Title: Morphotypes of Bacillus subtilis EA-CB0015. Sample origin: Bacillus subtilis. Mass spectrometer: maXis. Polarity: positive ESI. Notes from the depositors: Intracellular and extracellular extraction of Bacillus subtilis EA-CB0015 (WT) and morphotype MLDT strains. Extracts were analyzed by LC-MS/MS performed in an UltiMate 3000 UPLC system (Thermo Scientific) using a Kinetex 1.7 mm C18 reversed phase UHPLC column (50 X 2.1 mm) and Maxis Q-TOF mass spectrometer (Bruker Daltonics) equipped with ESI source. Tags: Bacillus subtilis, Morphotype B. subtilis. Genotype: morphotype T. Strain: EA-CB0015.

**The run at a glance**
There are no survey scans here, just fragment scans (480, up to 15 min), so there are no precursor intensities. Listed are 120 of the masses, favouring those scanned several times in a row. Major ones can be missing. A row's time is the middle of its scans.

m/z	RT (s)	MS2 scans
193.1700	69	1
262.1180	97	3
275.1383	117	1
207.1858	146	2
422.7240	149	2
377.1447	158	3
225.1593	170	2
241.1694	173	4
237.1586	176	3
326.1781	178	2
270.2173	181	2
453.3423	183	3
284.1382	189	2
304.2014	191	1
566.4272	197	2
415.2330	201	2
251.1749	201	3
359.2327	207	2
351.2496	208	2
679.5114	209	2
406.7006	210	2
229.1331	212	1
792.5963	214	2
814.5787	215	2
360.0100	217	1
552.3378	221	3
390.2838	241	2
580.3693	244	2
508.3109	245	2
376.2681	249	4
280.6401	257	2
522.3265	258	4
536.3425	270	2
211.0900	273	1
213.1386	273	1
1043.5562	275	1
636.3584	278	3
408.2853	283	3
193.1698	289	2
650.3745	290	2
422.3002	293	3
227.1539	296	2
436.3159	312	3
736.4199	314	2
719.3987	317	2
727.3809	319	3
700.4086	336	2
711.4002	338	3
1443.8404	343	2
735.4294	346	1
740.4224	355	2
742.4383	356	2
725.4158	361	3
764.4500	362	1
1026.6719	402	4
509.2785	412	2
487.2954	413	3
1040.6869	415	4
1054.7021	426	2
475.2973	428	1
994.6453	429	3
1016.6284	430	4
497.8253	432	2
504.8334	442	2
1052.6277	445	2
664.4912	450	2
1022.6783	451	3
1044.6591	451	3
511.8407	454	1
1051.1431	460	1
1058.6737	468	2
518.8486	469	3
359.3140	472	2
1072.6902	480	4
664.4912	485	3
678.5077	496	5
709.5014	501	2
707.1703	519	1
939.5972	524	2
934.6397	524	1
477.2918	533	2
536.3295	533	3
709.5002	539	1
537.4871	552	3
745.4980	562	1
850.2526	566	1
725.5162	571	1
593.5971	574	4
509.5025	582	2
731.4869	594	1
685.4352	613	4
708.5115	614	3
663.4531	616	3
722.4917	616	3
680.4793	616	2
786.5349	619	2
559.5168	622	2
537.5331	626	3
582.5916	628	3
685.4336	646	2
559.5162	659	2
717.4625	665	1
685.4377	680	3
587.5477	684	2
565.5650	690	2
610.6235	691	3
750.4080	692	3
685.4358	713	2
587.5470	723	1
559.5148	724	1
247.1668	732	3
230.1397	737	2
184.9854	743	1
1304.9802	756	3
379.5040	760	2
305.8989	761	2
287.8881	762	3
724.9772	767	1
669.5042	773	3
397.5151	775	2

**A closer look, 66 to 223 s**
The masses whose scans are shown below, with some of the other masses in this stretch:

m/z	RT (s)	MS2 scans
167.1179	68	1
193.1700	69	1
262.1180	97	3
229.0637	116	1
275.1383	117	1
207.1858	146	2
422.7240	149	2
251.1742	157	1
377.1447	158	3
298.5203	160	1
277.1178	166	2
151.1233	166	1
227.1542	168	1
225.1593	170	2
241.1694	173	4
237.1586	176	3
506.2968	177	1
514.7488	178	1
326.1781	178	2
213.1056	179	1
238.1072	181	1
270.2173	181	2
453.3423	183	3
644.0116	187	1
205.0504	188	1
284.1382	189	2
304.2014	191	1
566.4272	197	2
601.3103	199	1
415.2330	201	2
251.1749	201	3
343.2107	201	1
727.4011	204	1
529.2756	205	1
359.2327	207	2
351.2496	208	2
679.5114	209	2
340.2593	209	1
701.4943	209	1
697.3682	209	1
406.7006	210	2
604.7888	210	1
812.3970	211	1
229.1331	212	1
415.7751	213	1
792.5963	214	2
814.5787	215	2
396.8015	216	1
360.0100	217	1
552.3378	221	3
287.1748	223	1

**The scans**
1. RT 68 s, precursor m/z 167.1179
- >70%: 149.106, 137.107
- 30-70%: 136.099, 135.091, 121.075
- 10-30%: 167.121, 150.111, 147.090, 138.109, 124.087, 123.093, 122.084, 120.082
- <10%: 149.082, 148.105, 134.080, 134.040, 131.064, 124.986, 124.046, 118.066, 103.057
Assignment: Ion C9H15N2O+, likely [M+H]+ of C9H14N2O; structure open. Likely class: Diazines.
Annotated peaks: 118.066 C8H8N+; 120.082 C8H10N+ (loss of CH5NO); 121.075 C7H9N2+ (loss of C2H6O); 123.093 C7H11N2+ (loss of C2H4O); 135.091 C8H11N2+ (loss of CH4O); 137.107 C8H13N2+ (loss of CH2O); 149.106 C9H13N2+ (loss of H2O)
Structure candidates for C9H14N2O [M+H]+, most likely first: 2-(3,5,6-trimethylpyrazin-2-yl)ethanol, Cc1nc(C)c(CCO)nc1C: 18%; none of these: 82%

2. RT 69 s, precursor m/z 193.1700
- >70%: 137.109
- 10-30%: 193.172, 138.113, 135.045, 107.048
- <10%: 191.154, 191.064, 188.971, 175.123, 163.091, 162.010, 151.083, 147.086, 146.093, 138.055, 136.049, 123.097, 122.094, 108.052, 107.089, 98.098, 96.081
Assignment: Ion formula C12H21N2+; adduct and structure open.
Annotated peaks: 96.081 C6H10N+ (loss of C6H11N); 137.109 C8H13N2+ (loss of C4H8); 193.172 C12H21N2+ (precursor)

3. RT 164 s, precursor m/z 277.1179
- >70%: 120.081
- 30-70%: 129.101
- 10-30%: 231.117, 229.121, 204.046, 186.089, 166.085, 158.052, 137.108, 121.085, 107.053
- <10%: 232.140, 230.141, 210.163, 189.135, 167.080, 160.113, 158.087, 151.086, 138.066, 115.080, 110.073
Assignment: Ion formula probably C14H17N2O4+.
Annotated peaks: 120.081 C8H10N+; 129.101 C6H13N2O+; 137.108 C8H13N2+; 151.086 C8H11N2O+; 160.113 C11H14N+; 166.085 C9H12NO2+

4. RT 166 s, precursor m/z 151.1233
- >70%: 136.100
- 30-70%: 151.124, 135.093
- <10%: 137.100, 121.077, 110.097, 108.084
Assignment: Ion C9H15N2+, likely [M+H]+ of C9H14N2; structure open. Likely class: Diazines.
Annotated peaks: 110.097 C7H12N+ (loss of C2H3N); 121.077 C7H9N2+ (loss of C2H6); 135.093 C8H11N2+ (loss of CH4); 151.124 C9H15N2+ (precursor)
Structure candidates for C9H14N2 [M+H]+, most likely first: 2-ethyl-3,5,6-trimethylpyrazine, CCc1nc(C)c(C)nc1C: 15%; 3,5-diethyl-2-methylpyrazine, CCc1cnc(C)c(CC)n1: 7%; Diethylmethyl pyrazine, CCc1ncc(C)nc1CC: 6%; 2,5-diethyl-3-methylpyrazine, CCc1cnc(CC)c(C)n1: 4%; none of these: 68%

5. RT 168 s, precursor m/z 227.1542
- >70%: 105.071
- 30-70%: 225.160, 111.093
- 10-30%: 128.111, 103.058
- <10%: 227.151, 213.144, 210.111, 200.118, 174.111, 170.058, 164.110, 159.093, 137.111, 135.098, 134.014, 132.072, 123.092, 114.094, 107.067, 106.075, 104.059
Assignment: Ion C15H19N2+, likely [M+H]+ of C15H18N2; structure open.
Annotated peaks: 105.071 C8H9+; 111.093 C6H11N2+; 123.092 C7H11N2+; 159.093 C10H11N2+ (loss of C5H8)

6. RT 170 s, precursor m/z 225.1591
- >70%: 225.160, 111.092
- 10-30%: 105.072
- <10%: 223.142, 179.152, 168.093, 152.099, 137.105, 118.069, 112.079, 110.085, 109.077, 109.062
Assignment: Ion C12H21N2O2+, likely [M+H]+ of C12H20N2O2; structure open. This scan alone may not settle the call.
Annotated peaks: 109.077 C6H9N2+; 111.092 C6H11N2+; 225.160 C12H21N2O2+ (precursor)

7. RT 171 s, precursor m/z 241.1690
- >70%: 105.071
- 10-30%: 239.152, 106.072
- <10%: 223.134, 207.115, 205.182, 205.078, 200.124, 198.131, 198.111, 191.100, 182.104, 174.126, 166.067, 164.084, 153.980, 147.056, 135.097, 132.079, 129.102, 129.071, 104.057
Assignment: Ion C16H21N2+, likely [M+H]+ of C16H20N2; structure open. This scan alone may not settle the call.
Annotated peaks: 105.071 C8H9+; 129.071 C10H9+

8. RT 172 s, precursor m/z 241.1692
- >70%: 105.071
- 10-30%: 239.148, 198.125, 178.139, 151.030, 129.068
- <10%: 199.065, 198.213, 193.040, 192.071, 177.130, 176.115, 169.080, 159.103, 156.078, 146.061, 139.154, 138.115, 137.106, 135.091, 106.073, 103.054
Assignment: Ion formula probably C16H21N2+.
Annotated peaks: 103.054 C8H7+; 105.071 C8H9+; 135.091 C8H11N2+; 137.106 C8H13N2+

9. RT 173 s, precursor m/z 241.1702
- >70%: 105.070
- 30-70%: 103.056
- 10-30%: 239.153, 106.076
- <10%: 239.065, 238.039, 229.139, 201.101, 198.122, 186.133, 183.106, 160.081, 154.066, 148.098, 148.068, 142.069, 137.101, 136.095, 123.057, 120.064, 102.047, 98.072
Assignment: Ion C16H21N2+, likely [M+H]+ of C16H20N2; structure open.
Annotated peaks: 105.070 C8H9+; 154.066 C11H8N+ (loss of C5H13N)

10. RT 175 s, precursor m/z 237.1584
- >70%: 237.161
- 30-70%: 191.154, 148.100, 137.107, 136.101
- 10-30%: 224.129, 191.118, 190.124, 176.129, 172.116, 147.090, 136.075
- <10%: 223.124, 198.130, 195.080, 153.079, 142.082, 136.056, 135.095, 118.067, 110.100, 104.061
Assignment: Ion formula probably C13H21N2O2+. This scan alone may not settle the call.

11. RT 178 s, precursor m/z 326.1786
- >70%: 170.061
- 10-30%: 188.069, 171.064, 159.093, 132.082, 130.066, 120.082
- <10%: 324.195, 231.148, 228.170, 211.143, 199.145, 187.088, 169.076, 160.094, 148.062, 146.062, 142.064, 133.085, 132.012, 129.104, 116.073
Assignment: By mass alone: 132.082 C9H10N+, 130.066 C9H8N+, 129.104 C6H13N2O+, 120.082 C8H10N+. Possible markers: 130.066 (indole methylene), 120.082 (phenylalanine immonium).

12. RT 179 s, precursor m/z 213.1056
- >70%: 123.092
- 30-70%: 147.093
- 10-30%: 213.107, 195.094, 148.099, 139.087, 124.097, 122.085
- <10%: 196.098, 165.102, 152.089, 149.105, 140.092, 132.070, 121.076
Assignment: Ion C10H17N2OS+, likely [M+H]+ of C10H16N2OS; structure open. Likely class: Diazines.
Annotated peaks: 121.076 C7H9N2+ (loss of C3H8OS); 123.092 C7H11N2+ (loss of C3H6OS); 139.087 C7H11N2O+ (loss of C3H6S); 147.093 C9H11N2+; 165.102 C9H13N2O+ (loss of CH4S); 195.094 C10H15N2S+ (loss of H2O); 213.107 C10H17N2OS+ (precursor)

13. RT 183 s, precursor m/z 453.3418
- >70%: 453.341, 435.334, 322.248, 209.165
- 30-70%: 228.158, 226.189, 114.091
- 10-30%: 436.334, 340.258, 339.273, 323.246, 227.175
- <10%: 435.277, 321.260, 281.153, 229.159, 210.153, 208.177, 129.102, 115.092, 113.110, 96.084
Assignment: Ion formula C24H45N4O4+; adduct and structure open. Likely class: Lactams.
Annotated peaks: 114.091 C6H12NO+; 129.102 C6H13N2O+; 209.165 C12H21N2O+; 227.175 C12H23N2O2+; 281.153 C14H21N2O4+; 322.248 C18H32N3O2+; 323.246 C17H31N4O2+; 339.273 C18H35N4O2+; 340.258 C18H34N3O3+; 435.334 C24H43N4O3+ (loss of H2O); 453.341 C24H45N4O4+ (precursor)

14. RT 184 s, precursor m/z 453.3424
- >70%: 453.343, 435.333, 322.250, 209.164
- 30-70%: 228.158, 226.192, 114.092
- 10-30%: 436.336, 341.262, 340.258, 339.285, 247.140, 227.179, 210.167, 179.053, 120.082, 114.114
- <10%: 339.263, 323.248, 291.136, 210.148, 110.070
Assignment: Ion formula C24H45N4O4+; adduct and structure open. Likely class: Lactams. This scan alone may not settle the call.
Annotated peaks: 110.070 C5H8N3+; 114.092 C6H12NO+; 120.082 C8H10N+; 209.164 C12H21N2O+; 226.192 C12H24N3O+; 227.179 C17H23+; 247.140 C9H19N4O4+; 322.250 C18H32N3O2+; 339.263 C19H35N2O3+; 340.258 C18H34N3O3+; 341.262 C22H33N2O+; 435.333 C24H43N4O3+ (loss of H2O); 453.343 C24H45N4O4+ (precursor)

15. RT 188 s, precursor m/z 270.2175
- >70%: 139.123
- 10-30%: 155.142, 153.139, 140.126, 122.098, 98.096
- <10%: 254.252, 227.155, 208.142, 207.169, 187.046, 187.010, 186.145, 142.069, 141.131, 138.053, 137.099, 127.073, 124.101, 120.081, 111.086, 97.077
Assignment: By mass alone: 139.123 C8H15N2+, 122.098 C8H12N+, 120.081 C8H10N+, 98.096 C6H12N+, 97.077 C5H9N2+. Tentative formulas, best first: C14H28N3O2+ 0.17.

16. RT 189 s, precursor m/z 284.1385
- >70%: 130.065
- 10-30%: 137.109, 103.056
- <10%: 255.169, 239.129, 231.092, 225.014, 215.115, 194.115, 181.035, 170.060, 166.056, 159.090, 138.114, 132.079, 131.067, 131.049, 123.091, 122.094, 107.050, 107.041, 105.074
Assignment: Tentatively cyclo(L-Trp-L-Pro), O=C1NC(Cc2c[nH]c3ccccc23)C(=O)N2CCCC12 or a related isomer (C16H17N3O2, [M+H]+).
Annotated peaks: 107.050 C7H7O+; 130.065 C9H8N+; 131.049 C9H7O+; 137.109 C8H13N2+; 170.060 C11H8NO+

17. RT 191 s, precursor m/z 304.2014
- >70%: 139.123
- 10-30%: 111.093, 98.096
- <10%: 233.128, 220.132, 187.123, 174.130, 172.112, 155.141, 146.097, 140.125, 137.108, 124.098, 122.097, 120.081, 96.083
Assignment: Ion C17H26N3O2+, likely [M+H]+ of C17H25N3O2; structure open.
Annotated peaks: 98.096 C6H12N+; 111.093 C6H11N2+; 120.081 C8H10N+; 122.097 C8H12N+; 137.108 C8H13N2+; 139.123 C8H15N2+; 146.097 C10H12N+; 172.112 C12H14N+; 187.123 C12H15N2+; 220.132 C13H18NO2+ (loss of C4H8N2)

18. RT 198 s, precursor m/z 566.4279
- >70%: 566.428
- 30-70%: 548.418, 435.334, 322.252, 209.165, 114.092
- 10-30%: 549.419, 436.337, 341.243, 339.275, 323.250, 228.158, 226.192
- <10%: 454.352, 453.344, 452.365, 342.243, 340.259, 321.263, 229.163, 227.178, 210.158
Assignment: [M+H]+ of C30H55N5O5; best candidate, uncertain: O=C1CCCCCNC(=O)CCCCCNC(=O)CCCCCNC(=O)CCCCCNC(=O)CCCCCN1.
Annotated peaks: 114.092 C6H12NO+; 209.165 C12H21N2O+; 210.158 C6H20N5O3+; 226.192 C12H24N3O+; 227.178 C12H23N2O2+; 321.263 C17H37O5+; 322.252 C18H32N3O2+; 339.275 C18H35N4O2+; 341.243 C18H33N2O4+; 435.334 C24H43N4O3+; 452.365 C29H46N3O+; 453.344 C24H45N4O4+; 548.418 C30H54N5O4+ (loss of H2O); 566.428 C30H56N5O5+ (precursor)
Structure candidates for C30H55N5O5 [M+H]+, most likely first: O=C1CCCCCNC(=O)CCCCCNC(=O)CCCCCNC(=O)CCCCCNC(=O)CCCCCN1: 55%; none of these: 45%

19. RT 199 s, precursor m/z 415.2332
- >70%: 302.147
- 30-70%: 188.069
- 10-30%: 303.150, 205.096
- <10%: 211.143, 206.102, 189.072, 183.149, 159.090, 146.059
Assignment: Ion formula C22H31N4O4+; adduct and structure open.

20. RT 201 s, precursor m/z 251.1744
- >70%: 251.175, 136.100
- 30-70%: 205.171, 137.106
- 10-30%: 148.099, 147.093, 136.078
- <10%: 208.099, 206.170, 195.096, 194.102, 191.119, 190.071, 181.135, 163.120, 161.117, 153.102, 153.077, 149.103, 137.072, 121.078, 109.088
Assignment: Ion C14H23N2O2+, likely [M+H]+ of C14H22N2O2; structure open. This scan alone may not settle the call.
Annotated peaks: 137.072 C7H9N2O+; 147.093 C9H11N2+; 153.102 C8H13N2O+ (loss of C6H10O); 181.135 C10H17N2O+ (loss of C4H6O); 191.119 C11H15N2O+ (loss of C3H8O); 205.171 C13H21N2+ (loss of CH2O2); 251.175 C14H23N2O2+ (precursor)
Structure candidates for C14H22N2O2 [M+H]+, most likely first: 2-[4-(dimethylamino)anilino]-4-methylpentanoic acid, CC(C)CC(Nc1ccc(N(C)C)cc1)C(=O)O: 10%; 2-[3-(dimethylamino)anilino]hexanoic acid, CCCCC(Nc1cccc(N(C)C)c1)C(=O)O: 3%; none of these: 87%

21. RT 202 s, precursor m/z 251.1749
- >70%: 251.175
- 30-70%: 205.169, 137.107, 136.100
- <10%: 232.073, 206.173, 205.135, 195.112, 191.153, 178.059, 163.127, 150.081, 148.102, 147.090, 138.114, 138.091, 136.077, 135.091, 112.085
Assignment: Ion C14H23N2O2+, likely [M+H]+ of C14H22N2O2; structure open. Likely class: Carboxylic acids and derivatives.
Annotated peaks: 135.091 C8H11N2+; 136.077 C8H10NO+; 137.107 C8H13N2+; 205.135 C12H17N2O+ (loss of C2H6O); 205.169 C13H21N2+ (loss of CH2O2); 251.175 C14H23N2O2+ (precursor)

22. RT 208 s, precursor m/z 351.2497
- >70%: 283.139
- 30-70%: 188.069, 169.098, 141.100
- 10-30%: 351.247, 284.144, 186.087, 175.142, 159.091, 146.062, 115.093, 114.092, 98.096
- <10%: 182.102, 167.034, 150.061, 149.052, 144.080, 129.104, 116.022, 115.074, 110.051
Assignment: By mass alone: 129.104 C6H13N2O+, 98.096 C6H12N+.

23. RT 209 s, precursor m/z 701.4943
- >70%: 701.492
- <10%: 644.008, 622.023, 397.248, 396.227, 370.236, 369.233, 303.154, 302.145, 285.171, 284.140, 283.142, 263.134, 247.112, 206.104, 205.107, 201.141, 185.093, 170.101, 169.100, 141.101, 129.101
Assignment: [M+Na]+ of C36H66N6O6; best candidate, uncertain: O=C1CCCCCNC(=O)CCCCCNC(=O)CCCCCNC(=O)CCCCCNC(=O)CCCCCNC(=O)CCCCCN1. Another ion of the same compound would help confirm this.
Annotated peaks: 141.101 C5H14N2NaO+; 201.141 C13H17N2+; 701.492 C36H66N6NaO6+ (precursor)

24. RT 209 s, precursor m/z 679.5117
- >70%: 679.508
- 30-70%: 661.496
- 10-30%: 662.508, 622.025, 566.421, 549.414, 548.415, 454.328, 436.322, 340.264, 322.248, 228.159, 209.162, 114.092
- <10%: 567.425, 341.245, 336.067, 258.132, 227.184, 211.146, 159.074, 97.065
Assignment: Elutes with scan 23, and the two masses fit one molecule, C36H66N6O6, as [M+Na]+ there and [M+H]+ here. The ion is then C36H67N6O6+.
Annotated peaks: 97.065 C6H9O+; 114.092 C6H12NO+; 209.162 C7H21N4O3+; 211.146 C11H19N2O2+; 340.264 C23H34NO+; 436.322 C24H42N3O4+; 454.328 C24H44N3O5+; 548.415 C30H54N5O4+; 679.508 C36H67N6O6+ (precursor)

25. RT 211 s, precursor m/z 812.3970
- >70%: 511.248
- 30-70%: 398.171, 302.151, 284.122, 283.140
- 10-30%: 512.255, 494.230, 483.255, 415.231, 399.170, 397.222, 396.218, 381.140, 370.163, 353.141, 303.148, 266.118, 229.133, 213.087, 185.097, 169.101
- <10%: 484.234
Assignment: Ion C38H54N9O11+, likely [M+H]+ of C38H53N9O11; structure open.
Annotated peaks: 169.101 C13H13+; 185.097 C13H13O+; 229.133 C14H17N2O+

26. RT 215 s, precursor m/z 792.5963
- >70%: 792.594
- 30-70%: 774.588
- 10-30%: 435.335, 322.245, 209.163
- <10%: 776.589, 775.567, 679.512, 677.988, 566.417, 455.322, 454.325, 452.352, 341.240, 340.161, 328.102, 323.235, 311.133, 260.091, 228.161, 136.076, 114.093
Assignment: Neutral losses: H2O to 774.588. By mass alone: 114.093 C6H12NO+.

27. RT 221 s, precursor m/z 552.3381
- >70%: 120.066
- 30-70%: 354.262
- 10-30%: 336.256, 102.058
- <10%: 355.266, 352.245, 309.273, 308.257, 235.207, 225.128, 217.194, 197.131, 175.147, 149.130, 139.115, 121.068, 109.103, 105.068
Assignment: Ion formula probably C26H50NO11+.
Annotated peaks: 120.066 C4H10NO3+; 235.207 C16H27O+; 308.257 C19H34NO2+; 354.262 C20H36NO4+

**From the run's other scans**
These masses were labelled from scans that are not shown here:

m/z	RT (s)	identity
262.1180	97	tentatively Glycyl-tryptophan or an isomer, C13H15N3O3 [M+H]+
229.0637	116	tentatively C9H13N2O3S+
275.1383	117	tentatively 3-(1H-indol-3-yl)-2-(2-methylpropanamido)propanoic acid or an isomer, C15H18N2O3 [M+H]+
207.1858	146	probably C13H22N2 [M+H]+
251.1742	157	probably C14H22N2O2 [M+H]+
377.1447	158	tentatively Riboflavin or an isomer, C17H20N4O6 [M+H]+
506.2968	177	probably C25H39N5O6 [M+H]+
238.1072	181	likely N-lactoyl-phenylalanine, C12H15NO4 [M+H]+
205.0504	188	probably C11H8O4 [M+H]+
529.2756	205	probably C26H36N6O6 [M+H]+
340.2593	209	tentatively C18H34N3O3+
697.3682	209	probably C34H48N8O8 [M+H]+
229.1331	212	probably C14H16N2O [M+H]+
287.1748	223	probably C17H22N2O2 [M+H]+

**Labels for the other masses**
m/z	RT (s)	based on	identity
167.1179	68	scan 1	probably C9H14N2O [M+H]+
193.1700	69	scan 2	C12H21N2+
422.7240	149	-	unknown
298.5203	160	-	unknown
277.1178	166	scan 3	tentatively C14H17N2O4+
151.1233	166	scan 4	probably C9H14N2 [M+H]+
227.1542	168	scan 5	probably C15H18N2 [M+H]+
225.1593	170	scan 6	probably C12H20N2O2 [M+H]+
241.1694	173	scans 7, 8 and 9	probably C16H20N2 [M+H]+
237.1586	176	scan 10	tentatively C13H21N2O2+
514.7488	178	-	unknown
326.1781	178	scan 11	unknown
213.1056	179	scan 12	probably C10H16N2OS [M+H]+
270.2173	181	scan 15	unknown
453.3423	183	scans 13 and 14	C24H45N4O4+
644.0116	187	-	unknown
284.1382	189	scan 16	tentatively cyclo(L-Trp-L-Pro) or an isomer, C16H17N3O2 [M+H]+
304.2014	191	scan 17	probably C17H25N3O2 [M+H]+
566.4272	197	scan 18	tentatively O=C1CCCCCNC(=O)CCCCCNC(=O)CCCCCNC(=O)CCCCCNC(=O)CCCCCN1, C30H55N5O5 [M+H]+, usually a lab contaminant
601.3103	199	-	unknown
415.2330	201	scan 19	probably C22H31N4O4+
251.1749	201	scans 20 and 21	probably C14H22N2O2 [M+H]+
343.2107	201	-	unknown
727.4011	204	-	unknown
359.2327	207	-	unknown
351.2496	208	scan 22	unknown
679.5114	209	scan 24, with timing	probably [M+H]+ of the molecule that gives 701.4943 (C36H66N6O6), usually a lab contaminant
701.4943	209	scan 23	tentatively O=C1CCCCCNC(=O)CCCCCNC(=O)CCCCCNC(=O)CCCCCNC(=O)CCCCCNC(=O)CCCCCN1, C36H66N6O6 [M+Na]+, usually a lab contaminant
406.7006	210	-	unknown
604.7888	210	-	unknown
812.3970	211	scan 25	probably C38H53N9O11 [M+H]+
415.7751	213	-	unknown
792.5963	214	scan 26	unknown
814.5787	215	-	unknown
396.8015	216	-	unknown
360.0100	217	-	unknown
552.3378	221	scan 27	tentatively C26H50NO11+

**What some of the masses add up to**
- At 209 s, 2 masses probably come from one molecule, tentatively O=C1CCCCCNC(=O)CCCCCNC(=O)CCCCCNC(=O)CCCCCNC(=O)CCCCCNC(=O)CCCCCN1 (C36H66N6O6), usually a lab contaminant: 701.4943 [M+Na]+ and 679.5114 [M+H]+.